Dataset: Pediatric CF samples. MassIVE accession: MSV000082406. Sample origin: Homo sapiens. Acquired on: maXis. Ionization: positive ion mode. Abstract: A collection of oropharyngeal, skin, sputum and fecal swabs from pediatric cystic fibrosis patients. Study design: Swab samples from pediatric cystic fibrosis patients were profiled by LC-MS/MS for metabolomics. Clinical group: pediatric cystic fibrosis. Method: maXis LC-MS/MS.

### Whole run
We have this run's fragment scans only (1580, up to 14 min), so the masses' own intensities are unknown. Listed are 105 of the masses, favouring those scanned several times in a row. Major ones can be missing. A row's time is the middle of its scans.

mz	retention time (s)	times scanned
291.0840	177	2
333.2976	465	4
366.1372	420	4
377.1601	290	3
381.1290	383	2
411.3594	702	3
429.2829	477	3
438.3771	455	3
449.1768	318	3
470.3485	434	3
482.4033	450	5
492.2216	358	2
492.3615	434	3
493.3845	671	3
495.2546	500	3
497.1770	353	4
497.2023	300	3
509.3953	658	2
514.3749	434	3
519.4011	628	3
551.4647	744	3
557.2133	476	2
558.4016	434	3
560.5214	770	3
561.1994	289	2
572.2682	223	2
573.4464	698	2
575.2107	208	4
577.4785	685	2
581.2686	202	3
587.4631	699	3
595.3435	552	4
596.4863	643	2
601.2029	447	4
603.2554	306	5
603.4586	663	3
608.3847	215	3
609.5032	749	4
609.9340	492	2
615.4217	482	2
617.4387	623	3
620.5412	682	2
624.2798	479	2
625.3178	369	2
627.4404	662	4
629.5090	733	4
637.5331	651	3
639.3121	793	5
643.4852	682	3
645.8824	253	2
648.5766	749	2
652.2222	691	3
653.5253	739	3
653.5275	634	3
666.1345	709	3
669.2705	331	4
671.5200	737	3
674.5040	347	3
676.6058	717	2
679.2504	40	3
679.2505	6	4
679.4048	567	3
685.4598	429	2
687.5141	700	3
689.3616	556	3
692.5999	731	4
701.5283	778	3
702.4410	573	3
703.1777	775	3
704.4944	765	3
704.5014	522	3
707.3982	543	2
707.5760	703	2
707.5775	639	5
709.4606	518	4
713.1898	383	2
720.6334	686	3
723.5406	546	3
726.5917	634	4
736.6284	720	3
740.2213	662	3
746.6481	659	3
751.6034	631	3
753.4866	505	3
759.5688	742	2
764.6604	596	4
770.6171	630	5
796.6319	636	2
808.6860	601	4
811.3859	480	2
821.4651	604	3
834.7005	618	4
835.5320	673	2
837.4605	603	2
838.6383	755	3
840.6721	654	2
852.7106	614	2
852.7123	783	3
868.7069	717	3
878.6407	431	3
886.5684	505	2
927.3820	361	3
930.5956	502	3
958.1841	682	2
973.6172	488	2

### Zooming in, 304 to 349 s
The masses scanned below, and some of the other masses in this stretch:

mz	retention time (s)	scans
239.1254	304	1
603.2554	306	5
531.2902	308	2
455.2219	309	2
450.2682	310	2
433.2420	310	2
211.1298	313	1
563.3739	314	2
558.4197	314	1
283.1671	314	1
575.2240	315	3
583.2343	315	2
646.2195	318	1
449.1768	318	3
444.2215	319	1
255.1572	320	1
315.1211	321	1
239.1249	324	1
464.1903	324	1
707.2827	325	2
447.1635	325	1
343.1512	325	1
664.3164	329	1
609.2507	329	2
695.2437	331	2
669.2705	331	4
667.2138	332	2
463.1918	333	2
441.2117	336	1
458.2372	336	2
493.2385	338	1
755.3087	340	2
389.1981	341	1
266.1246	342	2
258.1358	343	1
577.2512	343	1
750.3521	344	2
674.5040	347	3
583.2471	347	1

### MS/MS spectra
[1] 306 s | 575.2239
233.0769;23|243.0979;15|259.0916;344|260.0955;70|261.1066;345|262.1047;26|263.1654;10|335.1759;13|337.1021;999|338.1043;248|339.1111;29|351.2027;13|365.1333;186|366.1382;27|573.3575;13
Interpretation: Tentative composition C31H36NaO9+. Confidence 0.60.
Peaks: m/z 337.1021 C18H18NaO5+; m/z 365.1333 C20H22NaO5+

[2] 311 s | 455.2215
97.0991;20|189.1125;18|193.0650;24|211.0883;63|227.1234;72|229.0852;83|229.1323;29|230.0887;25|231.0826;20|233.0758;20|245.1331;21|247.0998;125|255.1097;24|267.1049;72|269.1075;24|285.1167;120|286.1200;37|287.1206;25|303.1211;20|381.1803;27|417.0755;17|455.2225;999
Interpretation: Tentative composition C21H36NaO9+. This ion alone may not settle the call.

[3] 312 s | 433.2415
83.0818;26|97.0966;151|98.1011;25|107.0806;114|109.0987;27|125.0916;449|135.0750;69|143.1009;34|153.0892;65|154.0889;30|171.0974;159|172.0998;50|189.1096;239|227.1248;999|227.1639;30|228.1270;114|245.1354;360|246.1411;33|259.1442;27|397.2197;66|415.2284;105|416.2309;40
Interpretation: Tentative composition C21H37O9+. A better scan would help confirm this. Some main peaks are unassigned, so the spectrum may be mixed.

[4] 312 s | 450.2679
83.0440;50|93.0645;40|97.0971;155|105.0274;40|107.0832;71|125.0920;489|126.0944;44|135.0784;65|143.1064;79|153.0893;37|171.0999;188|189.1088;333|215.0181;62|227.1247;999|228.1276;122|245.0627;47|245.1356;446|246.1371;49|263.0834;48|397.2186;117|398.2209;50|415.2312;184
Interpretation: Tentative composition C21H40NO9+. A better scan would help confirm this. Some main peaks are unassigned, so the spectrum may be mixed.

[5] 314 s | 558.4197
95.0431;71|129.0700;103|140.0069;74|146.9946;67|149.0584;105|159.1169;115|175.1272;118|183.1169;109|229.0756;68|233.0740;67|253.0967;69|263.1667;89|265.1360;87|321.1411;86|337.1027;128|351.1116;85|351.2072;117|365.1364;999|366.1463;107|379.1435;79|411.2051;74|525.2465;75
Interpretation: By mass alone: 159.1169 C12H15+, 129.0700 C10H9+.

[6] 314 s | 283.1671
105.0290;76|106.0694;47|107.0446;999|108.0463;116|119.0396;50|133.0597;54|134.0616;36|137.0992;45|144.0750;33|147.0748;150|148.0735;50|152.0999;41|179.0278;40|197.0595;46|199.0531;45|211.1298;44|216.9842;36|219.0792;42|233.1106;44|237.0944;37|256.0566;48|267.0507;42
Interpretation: Composition C19H23O2+; not identified further. A better scan would help confirm this. Some main peaks are unassigned, so the spectrum may be mixed.

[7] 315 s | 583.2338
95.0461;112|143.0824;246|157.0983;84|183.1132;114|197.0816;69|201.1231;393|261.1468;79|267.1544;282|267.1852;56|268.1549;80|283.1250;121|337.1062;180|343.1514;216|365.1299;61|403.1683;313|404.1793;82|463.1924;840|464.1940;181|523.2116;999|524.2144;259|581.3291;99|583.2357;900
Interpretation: Tentative composition C26H40NaO13+. Confidence 0.58.
Peaks: m/z 95.0461 C4H8NaO+; m/z 261.1468 C16H21O3+; m/z 343.1514 C18H24NaO5+; m/z 523.2116 C24H36NaO11+ (loss of C2H4O2); m/z 583.2357 C26H40NaO13+ (precursor)

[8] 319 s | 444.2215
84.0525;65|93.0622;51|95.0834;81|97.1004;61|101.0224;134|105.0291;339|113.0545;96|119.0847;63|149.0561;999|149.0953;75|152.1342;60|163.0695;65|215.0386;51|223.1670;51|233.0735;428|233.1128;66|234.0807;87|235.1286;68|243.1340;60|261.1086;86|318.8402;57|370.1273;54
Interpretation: Tentative composition C21H34NO9+. A better scan would help confirm this. Some main peaks are unassigned, so the spectrum may be mixed.

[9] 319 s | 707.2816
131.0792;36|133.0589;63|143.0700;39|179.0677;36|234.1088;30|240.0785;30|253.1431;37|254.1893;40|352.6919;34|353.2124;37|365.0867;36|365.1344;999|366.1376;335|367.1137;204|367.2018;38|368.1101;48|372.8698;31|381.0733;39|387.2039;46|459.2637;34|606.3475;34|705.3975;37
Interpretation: Tentative composition C40H44NaO10+. Confidence 0.58.
Peaks: m/z 365.1344 C20H22NaO5+; m/z 367.1137 C19H20NaO6+

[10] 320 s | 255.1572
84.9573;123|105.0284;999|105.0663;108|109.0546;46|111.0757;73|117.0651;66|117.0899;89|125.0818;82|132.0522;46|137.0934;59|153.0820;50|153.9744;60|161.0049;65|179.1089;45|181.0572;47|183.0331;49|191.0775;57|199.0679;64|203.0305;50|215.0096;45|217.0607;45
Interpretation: By mass alone: 125.0818 C5H9N4+.

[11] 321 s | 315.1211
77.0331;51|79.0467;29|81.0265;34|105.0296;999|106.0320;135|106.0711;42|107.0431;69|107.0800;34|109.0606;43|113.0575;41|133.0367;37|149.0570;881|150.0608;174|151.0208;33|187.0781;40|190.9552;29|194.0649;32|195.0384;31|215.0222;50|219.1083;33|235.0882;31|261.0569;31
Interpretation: Composition C18H19O5+; not identified further. Some main peaks are unassigned, so the spectrum may be mixed.

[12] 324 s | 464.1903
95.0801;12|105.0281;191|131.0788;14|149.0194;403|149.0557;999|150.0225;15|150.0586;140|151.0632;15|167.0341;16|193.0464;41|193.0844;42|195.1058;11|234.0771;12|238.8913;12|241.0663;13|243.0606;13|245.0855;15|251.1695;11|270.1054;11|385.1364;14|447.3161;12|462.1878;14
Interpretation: Composition C23H30NO9+; not identified further. A better scan would help confirm this. Some main peaks are unassigned, so the spectrum may be mixed.

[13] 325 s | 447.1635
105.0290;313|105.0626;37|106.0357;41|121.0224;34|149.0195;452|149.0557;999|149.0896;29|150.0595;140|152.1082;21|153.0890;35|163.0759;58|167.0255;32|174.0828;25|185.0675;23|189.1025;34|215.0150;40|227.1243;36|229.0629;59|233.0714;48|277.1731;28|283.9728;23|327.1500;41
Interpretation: Tentative composition C23H27O9+. This ion alone may not settle the call. Some main peaks are unassigned, so the spectrum may be mixed.

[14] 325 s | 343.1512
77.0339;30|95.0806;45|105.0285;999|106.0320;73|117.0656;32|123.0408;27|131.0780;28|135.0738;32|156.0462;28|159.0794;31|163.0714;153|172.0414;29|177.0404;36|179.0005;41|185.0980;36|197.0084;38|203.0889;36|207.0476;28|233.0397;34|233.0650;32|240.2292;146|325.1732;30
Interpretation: Tentative composition C20H23O5+. Some main peaks are unassigned, so the spectrum may be mixed.

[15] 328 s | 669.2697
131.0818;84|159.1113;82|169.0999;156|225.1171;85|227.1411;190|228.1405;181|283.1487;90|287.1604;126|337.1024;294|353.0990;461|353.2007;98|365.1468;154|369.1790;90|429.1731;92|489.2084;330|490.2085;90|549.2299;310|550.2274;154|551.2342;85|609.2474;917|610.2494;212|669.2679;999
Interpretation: Mass differences fit C2H4O2 to 609.2474, C6H12O6 to 489.2084. By mass alone: 169.0999 C13H13+.

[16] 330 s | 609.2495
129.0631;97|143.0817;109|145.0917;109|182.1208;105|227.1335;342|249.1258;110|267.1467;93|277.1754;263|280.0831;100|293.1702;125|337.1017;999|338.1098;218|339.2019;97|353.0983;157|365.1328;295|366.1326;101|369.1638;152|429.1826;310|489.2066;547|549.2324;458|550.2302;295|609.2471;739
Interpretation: Composition C28H42NaO13+; not identified further. A better scan would help confirm this.

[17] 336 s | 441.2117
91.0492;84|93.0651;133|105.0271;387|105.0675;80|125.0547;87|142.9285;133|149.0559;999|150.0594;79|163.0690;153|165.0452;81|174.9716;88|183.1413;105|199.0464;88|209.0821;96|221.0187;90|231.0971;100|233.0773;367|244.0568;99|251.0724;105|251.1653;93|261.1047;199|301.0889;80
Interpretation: Tentative composition C23H29N4O5+.

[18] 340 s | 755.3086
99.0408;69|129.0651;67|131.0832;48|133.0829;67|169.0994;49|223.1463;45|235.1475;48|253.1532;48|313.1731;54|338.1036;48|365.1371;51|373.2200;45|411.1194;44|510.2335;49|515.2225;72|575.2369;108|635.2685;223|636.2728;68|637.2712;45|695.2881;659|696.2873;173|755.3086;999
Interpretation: Tentative composition C34H52NaO17+. Confidence 0.60.
Peaks: m/z 99.0408 C3H8NaO2+; m/z 223.1463 C17H19+; m/z 235.1475 C18H19+; m/z 365.1371 C22H21O5+; m/z 515.2225 C26H36NaO9+; m/z 755.3086 C34H52NaO17+ (precursor)

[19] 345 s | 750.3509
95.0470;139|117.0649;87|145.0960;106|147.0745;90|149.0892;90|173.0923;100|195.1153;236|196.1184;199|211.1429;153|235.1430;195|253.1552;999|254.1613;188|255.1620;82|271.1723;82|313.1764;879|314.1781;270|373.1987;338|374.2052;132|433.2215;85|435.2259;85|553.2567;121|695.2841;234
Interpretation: Tentative composition C34H56NO17+. This ion alone may not settle the call. Some main peaks are unassigned, so the spectrum may be mixed.

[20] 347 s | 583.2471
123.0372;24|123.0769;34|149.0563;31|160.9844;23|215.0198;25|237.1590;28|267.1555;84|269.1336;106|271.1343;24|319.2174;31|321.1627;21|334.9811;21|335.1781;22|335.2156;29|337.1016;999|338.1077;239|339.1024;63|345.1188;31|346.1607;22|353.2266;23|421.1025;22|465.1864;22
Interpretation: Tentative composition C30H40NaO10+. A better scan would help confirm this.

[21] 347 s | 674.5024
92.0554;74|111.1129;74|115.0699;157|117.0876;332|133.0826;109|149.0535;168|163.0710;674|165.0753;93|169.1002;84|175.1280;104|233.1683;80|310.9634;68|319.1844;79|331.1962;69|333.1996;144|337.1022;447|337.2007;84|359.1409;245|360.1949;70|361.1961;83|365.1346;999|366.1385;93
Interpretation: By mass alone: 169.1002 C13H13+.

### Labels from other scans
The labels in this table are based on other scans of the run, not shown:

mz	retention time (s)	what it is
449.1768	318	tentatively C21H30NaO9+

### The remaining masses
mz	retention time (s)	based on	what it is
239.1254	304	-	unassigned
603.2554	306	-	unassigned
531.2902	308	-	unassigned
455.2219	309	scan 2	tentatively C21H36NaO9+
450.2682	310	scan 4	tentatively C21H40NO9+ (the spectrum may be mixed)
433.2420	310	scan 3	tentatively C21H37O9+ (the spectrum may be mixed)
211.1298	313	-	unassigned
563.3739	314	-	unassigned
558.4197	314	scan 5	unassigned
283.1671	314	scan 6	probably C19H23O2+ (the spectrum may be mixed)
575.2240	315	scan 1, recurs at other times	tentatively C31H36NaO9+ (perhaps background, or a peak's tail)
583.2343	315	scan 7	tentatively C26H40NaO13+
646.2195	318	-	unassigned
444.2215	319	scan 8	tentatively C21H34NO9+ (the spectrum may be mixed)
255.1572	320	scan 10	unassigned
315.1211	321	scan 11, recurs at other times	probably C18H19O5+ (the spectrum may be mixed) (perhaps background, or a peak's tail)
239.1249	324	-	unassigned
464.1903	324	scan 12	probably C23H30NO9+ (the spectrum may be mixed)
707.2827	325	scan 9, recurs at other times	tentatively C40H44NaO10+ (perhaps background, or a peak's tail)
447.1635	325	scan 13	tentatively C23H27O9+ (the spectrum may be mixed)
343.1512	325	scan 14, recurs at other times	tentatively C20H23O5+ (the spectrum may be mixed) (perhaps background, or a peak's tail)
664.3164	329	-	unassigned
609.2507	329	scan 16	probably C28H42NaO13+
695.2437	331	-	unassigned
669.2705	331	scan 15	unassigned
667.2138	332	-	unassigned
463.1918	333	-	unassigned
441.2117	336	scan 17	tentatively C23H29N4O5+
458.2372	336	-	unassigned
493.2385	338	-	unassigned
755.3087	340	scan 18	tentatively C34H52NaO17+
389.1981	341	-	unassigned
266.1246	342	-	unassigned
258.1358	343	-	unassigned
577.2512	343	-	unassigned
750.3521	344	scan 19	tentatively C34H56NO17+ (the spectrum may be mixed)
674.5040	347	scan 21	unassigned
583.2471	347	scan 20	tentatively C30H40NaO10+